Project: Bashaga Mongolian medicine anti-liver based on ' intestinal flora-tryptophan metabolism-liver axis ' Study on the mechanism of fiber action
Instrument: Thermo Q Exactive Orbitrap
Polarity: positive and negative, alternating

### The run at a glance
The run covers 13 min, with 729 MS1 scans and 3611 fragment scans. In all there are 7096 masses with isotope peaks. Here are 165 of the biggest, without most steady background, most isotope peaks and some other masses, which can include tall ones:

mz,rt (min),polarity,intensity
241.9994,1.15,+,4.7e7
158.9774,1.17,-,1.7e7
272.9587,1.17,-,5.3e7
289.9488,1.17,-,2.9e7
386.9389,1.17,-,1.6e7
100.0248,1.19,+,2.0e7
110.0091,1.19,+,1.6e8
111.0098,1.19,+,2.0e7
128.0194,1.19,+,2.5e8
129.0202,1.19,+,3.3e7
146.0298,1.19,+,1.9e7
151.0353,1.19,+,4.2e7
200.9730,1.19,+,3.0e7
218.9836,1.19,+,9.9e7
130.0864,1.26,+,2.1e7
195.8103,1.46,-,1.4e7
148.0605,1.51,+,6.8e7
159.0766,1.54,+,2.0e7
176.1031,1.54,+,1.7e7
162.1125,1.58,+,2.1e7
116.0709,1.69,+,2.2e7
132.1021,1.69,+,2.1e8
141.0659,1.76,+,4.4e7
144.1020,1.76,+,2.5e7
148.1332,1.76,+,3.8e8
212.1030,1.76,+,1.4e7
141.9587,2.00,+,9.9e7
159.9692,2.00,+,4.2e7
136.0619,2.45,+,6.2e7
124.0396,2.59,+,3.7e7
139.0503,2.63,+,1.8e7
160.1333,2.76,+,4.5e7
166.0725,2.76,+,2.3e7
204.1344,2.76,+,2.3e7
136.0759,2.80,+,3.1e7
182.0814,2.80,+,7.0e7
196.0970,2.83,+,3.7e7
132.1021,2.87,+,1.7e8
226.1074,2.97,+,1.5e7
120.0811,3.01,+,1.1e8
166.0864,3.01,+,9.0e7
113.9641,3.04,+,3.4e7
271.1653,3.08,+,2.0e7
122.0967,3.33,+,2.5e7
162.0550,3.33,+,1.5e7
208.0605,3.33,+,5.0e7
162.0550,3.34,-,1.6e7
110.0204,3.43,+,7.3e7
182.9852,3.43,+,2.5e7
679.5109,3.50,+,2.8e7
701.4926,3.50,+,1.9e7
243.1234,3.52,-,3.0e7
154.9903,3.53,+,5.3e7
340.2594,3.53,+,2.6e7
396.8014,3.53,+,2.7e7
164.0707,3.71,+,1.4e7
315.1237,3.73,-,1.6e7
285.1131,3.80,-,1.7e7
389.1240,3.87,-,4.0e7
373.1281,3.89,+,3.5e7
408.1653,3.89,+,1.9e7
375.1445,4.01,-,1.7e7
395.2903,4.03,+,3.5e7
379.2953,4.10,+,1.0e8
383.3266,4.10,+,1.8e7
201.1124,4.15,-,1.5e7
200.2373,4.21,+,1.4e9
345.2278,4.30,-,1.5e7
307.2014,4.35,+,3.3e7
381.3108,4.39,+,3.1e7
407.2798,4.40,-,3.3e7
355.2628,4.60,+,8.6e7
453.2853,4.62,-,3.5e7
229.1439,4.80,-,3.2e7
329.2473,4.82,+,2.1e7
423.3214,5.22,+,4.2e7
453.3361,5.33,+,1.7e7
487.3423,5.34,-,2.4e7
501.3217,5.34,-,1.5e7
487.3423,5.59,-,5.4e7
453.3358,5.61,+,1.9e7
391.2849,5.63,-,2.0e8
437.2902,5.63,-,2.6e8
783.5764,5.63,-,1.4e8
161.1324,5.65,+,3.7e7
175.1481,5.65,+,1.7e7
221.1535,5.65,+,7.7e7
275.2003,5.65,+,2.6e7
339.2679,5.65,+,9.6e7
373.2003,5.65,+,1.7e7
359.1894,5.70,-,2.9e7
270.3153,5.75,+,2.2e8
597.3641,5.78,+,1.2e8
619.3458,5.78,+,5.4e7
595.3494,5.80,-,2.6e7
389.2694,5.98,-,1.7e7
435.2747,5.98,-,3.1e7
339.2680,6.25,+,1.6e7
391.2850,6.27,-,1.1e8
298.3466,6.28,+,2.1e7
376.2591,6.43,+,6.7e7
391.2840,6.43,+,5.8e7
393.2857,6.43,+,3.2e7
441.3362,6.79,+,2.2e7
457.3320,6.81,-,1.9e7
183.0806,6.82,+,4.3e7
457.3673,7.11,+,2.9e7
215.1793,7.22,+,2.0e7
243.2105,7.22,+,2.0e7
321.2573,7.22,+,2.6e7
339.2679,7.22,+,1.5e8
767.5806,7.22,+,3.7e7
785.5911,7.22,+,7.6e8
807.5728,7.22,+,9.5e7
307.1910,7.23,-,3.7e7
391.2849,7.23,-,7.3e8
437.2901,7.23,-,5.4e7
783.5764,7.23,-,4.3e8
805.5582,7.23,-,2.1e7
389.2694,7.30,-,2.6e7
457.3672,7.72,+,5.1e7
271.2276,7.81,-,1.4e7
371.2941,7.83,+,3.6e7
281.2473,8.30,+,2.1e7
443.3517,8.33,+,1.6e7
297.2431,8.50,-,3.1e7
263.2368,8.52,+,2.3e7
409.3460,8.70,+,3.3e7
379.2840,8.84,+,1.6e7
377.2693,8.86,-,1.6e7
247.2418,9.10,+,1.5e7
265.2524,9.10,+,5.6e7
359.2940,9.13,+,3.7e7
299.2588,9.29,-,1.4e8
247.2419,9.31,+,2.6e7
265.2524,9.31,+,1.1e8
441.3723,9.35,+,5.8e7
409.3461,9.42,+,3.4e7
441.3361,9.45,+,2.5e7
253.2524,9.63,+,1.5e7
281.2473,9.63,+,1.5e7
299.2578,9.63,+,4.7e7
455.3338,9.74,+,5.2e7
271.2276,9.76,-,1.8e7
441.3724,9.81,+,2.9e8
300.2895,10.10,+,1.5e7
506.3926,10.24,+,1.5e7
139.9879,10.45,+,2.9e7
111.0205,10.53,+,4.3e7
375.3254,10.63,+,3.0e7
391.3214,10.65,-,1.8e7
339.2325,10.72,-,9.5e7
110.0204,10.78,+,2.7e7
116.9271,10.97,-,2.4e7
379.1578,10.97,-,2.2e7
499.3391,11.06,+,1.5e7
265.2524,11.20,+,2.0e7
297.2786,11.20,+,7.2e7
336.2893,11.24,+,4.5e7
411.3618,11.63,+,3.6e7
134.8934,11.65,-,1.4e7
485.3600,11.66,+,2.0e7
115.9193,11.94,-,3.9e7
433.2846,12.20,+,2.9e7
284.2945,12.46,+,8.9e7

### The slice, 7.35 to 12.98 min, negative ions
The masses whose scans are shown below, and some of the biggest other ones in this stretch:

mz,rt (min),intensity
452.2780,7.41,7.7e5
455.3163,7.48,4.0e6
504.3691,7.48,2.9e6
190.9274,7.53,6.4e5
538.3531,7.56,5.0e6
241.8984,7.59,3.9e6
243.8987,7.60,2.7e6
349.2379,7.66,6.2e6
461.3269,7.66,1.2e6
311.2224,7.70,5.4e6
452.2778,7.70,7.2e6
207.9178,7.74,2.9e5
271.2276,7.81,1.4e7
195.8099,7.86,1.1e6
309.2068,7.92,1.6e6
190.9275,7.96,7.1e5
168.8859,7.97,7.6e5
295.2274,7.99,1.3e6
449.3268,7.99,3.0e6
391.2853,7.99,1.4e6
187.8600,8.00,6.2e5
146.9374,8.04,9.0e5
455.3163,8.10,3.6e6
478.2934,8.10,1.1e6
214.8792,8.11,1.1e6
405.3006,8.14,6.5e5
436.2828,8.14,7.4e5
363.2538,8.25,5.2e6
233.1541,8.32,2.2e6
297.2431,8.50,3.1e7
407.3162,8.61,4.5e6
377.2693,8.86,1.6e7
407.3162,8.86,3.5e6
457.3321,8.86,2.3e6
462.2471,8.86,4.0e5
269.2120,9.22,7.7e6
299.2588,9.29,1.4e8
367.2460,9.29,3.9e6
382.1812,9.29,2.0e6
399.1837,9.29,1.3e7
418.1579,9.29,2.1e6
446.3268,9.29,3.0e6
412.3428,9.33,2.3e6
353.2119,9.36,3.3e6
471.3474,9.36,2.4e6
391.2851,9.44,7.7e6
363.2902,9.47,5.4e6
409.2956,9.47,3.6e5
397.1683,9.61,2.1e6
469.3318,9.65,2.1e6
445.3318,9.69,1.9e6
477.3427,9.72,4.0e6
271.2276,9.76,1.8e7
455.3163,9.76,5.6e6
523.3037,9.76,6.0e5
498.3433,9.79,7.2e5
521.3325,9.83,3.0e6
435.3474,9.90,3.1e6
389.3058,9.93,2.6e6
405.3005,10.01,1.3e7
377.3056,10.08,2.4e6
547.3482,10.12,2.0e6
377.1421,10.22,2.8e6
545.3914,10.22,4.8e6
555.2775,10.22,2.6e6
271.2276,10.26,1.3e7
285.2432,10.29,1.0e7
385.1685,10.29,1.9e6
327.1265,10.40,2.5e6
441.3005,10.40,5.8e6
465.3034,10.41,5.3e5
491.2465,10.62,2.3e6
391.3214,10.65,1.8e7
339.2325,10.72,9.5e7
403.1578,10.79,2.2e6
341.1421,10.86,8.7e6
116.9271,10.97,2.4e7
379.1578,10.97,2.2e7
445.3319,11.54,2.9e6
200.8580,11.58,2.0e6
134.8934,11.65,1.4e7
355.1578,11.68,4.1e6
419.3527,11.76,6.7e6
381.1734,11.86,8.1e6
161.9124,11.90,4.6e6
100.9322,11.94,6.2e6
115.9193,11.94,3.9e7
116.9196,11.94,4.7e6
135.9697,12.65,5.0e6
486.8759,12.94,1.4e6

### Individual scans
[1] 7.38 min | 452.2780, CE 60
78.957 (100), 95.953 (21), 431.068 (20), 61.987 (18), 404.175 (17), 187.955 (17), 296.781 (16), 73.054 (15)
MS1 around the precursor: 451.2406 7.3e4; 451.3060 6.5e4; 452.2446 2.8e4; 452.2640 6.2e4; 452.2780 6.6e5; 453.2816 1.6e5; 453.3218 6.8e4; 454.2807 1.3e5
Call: Tentative composition C21H43NO7P-. This scan alone may not settle the call. Some main peaks are unassigned, so the spectrum may be mixed.

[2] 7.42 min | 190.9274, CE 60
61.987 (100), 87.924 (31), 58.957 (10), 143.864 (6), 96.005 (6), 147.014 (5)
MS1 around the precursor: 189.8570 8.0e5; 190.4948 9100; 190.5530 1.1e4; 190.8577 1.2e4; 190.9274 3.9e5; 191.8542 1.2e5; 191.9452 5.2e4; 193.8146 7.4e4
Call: Likely inorganic or metal-containing ion. Estimated probability 0.80.

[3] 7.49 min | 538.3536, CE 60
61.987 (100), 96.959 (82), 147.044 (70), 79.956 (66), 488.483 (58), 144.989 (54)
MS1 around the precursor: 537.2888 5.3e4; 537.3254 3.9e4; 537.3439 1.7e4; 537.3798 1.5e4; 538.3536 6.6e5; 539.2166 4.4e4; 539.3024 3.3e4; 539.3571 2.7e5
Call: Tentative composition C33H48NO5-. This scan alone may not settle the call. Some main peaks are unassigned, so the spectrum may be mixed.

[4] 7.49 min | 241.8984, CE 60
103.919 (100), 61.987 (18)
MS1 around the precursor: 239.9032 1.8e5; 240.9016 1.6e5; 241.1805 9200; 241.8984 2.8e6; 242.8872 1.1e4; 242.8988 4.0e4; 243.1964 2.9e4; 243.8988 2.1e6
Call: Likely inorganic or metal-containing ion. Estimated probability 0.65.

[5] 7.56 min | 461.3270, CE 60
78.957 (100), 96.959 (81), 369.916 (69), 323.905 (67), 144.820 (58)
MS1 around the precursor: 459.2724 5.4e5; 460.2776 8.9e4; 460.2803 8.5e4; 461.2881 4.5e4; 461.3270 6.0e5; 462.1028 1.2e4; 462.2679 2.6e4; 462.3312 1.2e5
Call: Tentative composition C28H45O5-. Some main peaks are unassigned, so the spectrum may be mixed.

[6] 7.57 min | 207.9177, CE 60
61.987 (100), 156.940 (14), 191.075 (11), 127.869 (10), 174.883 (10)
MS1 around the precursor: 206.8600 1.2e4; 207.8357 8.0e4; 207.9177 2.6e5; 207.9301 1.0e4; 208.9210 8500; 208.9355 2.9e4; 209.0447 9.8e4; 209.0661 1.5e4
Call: Likely inorganic or metal-containing ion. Estimated probability 0.65.

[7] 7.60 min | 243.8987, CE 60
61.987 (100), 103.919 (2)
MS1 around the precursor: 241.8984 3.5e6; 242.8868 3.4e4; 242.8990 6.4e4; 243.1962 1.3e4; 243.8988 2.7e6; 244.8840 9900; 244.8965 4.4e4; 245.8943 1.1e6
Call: Likely inorganic or metal-containing ion. This scan alone may not settle the call. Estimated probability 0.78.

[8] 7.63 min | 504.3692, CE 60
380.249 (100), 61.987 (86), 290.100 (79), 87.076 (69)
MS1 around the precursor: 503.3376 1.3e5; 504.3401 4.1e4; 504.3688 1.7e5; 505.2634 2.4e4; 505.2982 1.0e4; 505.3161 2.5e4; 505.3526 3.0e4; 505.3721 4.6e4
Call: Tentative composition C30H50NO5-. This scan alone may not settle the call. Some main peaks are unassigned, so the spectrum may be mixed.

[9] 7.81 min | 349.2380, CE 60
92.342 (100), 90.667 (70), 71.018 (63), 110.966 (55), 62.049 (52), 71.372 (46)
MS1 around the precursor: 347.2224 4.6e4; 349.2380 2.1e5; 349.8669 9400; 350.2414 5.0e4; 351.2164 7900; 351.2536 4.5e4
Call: Tentative composition C21H33O4-. Some main peaks are unassigned, so the spectrum may be mixed.

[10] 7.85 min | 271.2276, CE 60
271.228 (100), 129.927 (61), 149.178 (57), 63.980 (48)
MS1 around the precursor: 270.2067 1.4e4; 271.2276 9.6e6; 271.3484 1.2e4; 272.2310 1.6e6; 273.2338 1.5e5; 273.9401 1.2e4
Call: Tentative composition C16H31O3-. Some main peaks are unassigned, so the spectrum may be mixed.

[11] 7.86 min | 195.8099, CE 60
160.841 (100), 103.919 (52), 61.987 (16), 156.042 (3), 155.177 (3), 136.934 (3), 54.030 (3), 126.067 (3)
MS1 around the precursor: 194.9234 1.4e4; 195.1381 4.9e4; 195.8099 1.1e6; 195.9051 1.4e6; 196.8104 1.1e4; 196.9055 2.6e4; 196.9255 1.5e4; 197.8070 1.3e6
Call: Likely inorganic or metal-containing ion. This scan alone may not settle the call. Estimated probability 0.78. The spectrum may be mixed.

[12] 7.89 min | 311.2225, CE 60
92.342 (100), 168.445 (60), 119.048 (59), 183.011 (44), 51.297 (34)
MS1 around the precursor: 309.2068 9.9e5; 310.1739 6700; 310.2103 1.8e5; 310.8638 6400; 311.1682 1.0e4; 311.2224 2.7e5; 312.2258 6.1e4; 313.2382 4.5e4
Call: Tentative composition C18H31O4-. This scan alone may not settle the call. Some main peaks are unassigned, so the spectrum may be mixed.

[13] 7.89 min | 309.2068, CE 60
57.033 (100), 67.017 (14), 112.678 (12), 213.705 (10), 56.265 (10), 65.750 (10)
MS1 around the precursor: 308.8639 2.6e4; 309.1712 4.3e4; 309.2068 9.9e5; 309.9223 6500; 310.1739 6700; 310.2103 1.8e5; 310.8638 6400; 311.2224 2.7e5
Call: Tentative composition C18H29O4-.

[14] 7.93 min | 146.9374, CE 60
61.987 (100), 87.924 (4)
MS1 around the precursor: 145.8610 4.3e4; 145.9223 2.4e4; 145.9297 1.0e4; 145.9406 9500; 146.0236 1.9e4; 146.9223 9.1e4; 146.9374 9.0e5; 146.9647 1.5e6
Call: Likely inorganic or metal-containing ion. Estimated probability 0.80. The spectrum may be mixed.

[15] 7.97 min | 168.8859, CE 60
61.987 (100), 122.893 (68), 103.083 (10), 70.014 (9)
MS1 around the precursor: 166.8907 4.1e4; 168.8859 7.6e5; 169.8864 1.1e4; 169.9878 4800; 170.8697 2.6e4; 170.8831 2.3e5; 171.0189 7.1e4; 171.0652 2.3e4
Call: Likely inorganic or metal-containing ion. Estimated probability 0.65.

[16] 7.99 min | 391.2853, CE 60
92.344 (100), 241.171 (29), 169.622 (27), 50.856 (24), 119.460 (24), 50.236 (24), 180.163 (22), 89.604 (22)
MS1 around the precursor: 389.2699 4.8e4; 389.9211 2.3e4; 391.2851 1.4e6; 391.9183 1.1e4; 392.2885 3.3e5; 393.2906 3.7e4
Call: Tentative composition C24H39O4-. This scan alone may not settle the call. Some main peaks are unassigned, so the spectrum may be mixed.

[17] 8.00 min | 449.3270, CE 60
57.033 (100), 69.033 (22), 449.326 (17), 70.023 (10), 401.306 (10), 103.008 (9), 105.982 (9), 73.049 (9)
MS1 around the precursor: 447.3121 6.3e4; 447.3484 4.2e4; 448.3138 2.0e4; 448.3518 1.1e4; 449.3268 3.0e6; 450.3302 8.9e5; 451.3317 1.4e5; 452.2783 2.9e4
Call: Tentative composition C27H45O5-. This scan alone may not settle the call.

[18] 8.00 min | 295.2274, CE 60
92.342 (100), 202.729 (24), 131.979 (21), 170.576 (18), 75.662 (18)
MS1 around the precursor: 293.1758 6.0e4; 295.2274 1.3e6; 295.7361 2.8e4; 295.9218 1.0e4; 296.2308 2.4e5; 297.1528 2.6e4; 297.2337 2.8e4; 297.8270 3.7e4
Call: Ion formula C18H31O3-; adduct and structure open. This scan alone may not settle the call. Some main peaks are unassigned, so the spectrum may be mixed.

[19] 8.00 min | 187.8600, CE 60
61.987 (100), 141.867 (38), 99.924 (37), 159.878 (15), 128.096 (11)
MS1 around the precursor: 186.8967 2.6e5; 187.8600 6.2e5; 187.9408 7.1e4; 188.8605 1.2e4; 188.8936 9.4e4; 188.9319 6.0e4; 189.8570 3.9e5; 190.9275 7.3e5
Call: Likely inorganic or metal-containing ion. Estimated probability 0.80.

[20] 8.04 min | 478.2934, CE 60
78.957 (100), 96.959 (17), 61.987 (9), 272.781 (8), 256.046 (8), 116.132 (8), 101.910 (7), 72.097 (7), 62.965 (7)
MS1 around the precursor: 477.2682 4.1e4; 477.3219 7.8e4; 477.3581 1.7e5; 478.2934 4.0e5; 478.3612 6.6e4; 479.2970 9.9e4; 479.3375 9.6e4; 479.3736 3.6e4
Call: Tentative composition C23H45NO7P-. Some main peaks are unassigned, so the spectrum may be mixed.

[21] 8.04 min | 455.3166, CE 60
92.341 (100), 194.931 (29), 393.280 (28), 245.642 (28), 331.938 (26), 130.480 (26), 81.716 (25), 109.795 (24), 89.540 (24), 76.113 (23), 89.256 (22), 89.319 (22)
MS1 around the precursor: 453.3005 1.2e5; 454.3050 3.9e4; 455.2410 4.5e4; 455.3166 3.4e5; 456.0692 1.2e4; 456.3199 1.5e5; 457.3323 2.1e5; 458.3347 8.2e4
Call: Tentative composition C29H43O4-. This scan alone may not settle the call. Some main peaks are unassigned, so the spectrum may be mixed.

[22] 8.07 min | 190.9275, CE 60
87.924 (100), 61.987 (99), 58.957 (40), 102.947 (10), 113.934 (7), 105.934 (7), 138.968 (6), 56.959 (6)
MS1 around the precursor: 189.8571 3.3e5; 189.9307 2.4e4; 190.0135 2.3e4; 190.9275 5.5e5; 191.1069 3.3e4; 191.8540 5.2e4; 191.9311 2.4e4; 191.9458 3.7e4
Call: Likely inorganic or metal-containing ion. Estimated probability 0.80.

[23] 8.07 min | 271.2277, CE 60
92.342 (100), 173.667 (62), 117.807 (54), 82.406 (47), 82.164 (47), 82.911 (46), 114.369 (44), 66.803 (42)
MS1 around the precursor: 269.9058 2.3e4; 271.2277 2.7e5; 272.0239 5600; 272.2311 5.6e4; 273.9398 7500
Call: Tentative composition C16H31O3-. This scan alone may not settle the call. Some main peaks are unassigned, so the spectrum may be mixed.

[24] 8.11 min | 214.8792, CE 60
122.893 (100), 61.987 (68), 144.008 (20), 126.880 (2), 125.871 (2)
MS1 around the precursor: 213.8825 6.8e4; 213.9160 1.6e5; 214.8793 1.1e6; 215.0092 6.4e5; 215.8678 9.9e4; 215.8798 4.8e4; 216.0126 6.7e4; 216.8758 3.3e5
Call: Likely inorganic or metal-containing ion. This scan alone may not settle the call. Estimated probability 0.76.

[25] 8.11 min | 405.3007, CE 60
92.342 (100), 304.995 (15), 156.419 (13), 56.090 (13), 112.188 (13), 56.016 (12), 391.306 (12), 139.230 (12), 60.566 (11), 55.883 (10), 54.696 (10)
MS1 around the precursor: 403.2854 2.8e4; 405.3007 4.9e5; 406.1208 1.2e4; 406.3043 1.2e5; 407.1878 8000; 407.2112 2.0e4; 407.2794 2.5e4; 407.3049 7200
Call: Tentative composition C25H41O4-. Some main peaks are unassigned, so the spectrum may be mixed.

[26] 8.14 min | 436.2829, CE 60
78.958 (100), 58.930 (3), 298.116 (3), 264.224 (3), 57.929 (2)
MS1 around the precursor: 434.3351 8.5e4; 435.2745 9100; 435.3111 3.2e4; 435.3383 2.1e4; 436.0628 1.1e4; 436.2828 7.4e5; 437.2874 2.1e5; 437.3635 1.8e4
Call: Tentative composition C21H43NO6P-. Some main peaks are unassigned, so the spectrum may be mixed.

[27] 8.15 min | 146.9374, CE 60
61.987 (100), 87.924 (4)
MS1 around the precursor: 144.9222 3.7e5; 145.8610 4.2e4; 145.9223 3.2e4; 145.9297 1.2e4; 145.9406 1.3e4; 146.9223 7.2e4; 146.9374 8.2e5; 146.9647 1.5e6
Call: Likely inorganic or metal-containing ion. Estimated probability 0.80. The spectrum may be mixed.

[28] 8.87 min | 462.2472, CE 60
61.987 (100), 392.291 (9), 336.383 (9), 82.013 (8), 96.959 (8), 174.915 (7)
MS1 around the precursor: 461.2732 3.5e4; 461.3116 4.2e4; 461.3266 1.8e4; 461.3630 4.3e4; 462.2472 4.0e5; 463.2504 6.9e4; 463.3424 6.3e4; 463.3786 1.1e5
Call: Tentative composition C23H37NNaO7-. Another ion of the same compound would help confirm this. Some main peaks are unassigned, so the spectrum may be mixed.

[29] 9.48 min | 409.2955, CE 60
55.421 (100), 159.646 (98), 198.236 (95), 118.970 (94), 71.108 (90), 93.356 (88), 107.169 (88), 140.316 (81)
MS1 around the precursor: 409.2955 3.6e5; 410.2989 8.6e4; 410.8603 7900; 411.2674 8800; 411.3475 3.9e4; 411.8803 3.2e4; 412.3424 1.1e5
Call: Tentative composition C24H41O5-. Another ion of the same compound would help confirm this. Some main peaks are unassigned, so the spectrum may be mixed.

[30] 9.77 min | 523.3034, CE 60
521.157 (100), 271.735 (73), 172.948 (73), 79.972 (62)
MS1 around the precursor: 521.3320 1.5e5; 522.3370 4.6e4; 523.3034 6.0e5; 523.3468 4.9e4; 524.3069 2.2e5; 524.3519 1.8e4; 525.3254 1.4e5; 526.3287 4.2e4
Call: Tentative composition C30H44NaO6-. Another ion of the same compound would help confirm this. Some main peaks are unassigned, so the spectrum may be mixed.

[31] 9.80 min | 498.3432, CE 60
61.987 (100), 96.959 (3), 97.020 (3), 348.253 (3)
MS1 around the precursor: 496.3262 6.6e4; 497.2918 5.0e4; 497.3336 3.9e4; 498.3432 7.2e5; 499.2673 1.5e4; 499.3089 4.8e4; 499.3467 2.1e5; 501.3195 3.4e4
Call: Tentative composition C27H48NO7-. Some main peaks are unassigned, so the spectrum may be mixed.

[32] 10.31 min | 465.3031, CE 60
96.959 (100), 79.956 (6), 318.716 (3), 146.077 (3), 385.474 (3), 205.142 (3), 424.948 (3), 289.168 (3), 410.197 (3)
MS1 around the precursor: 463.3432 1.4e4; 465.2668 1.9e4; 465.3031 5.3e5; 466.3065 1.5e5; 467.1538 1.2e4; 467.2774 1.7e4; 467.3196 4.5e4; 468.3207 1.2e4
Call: Ion formula C27H45O4S-; adduct and structure open. This scan alone may not settle the call. Some main peaks are unassigned, so the spectrum may be mixed.

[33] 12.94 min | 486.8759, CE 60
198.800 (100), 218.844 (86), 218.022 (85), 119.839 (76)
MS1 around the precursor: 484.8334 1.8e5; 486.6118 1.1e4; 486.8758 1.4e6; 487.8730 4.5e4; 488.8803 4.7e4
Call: Likely inorganic or metal-containing ion. Estimated probability 0.65.

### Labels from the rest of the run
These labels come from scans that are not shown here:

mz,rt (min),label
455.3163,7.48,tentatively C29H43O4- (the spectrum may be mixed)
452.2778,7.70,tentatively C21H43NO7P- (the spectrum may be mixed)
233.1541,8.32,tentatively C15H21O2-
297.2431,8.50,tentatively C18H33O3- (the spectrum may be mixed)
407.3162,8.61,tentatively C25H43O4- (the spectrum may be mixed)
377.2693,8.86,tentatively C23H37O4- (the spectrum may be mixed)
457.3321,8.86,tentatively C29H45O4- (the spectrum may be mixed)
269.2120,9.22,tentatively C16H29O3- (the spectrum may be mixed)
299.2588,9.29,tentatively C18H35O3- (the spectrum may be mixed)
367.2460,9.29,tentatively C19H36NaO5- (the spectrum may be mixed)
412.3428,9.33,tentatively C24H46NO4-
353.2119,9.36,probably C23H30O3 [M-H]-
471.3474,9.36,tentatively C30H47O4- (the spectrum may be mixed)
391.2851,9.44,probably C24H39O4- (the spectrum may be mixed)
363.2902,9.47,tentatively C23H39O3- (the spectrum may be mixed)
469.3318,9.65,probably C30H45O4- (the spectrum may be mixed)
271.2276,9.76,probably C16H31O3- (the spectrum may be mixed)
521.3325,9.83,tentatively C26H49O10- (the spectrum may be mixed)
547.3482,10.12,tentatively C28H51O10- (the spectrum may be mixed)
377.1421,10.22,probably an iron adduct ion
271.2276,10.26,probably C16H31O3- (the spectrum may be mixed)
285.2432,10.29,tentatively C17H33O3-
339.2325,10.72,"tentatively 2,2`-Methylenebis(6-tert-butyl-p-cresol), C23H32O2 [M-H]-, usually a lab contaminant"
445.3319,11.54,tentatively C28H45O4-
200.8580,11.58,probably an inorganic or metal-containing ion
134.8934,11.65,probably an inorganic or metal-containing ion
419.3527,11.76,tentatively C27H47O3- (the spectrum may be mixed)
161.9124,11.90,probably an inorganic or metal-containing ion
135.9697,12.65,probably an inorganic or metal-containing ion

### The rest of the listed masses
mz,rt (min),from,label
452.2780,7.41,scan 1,tentatively C21H43NO7P- (the spectrum may be mixed)
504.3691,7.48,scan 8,tentatively C30H50NO5- (the spectrum may be mixed)
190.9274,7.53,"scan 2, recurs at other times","probably an inorganic or metal-containing ion (perhaps background, or a peak's tail)"
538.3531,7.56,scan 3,tentatively C33H48NO5- (the spectrum may be mixed)
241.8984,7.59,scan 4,probably an inorganic or metal-containing ion
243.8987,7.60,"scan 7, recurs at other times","probably an inorganic or metal-containing ion (perhaps background, or a peak's tail)"
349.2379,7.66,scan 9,tentatively C21H33O4- (the spectrum may be mixed)
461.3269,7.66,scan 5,tentatively C28H45O5- (the spectrum may be mixed)
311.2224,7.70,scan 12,tentatively C18H31O4- (the spectrum may be mixed)
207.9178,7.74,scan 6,probably an inorganic or metal-containing ion
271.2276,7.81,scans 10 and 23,tentatively C16H31O3- (the spectrum may be mixed)
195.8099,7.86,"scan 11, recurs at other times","probably an inorganic or metal-containing ion (perhaps background, or a peak's tail)"
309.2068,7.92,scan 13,tentatively C18H29O4-
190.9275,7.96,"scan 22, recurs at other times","probably an inorganic or metal-containing ion (perhaps background, or a peak's tail)"
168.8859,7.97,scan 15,probably an inorganic or metal-containing ion
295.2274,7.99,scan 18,probably C18H31O3- (the spectrum may be mixed)
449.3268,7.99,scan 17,tentatively C27H45O5-
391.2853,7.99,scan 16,tentatively C24H39O4- (the spectrum may be mixed)
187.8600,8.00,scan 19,probably an inorganic or metal-containing ion
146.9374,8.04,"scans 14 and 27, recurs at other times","probably an inorganic or metal-containing ion (perhaps background, or a peak's tail)"
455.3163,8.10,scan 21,tentatively C29H43O4- (the spectrum may be mixed)
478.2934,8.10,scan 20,tentatively C23H45NO7P- (the spectrum may be mixed)
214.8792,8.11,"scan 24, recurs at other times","probably an inorganic or metal-containing ion (perhaps background, or a peak's tail)"
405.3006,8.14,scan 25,tentatively C25H41O4- (the spectrum may be mixed)
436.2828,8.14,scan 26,tentatively C21H43NO6P- (the spectrum may be mixed)
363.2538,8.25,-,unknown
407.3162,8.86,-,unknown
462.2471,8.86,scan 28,tentatively C23H37NNaO7- (the spectrum may be mixed)
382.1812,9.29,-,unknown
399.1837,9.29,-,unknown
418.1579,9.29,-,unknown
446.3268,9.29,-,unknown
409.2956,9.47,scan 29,tentatively C24H41O5- (the spectrum may be mixed)
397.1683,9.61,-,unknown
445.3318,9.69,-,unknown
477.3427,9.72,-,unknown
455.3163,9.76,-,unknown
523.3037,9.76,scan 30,tentatively C30H44NaO6- (the spectrum may be mixed)
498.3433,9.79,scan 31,tentatively C27H48NO7- (the spectrum may be mixed)
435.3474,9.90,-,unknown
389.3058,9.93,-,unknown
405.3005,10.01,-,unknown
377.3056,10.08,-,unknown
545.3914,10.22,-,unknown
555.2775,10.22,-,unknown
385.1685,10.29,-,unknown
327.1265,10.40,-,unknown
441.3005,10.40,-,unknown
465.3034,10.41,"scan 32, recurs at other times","probably C27H45O4S- (the spectrum may be mixed) (perhaps background, or a peak's tail)"
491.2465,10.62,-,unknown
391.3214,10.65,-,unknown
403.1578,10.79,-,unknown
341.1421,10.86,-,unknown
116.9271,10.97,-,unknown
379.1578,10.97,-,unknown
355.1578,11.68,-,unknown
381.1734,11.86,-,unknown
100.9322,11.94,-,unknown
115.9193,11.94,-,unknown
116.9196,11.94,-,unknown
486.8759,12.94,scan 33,probably an inorganic or metal-containing ion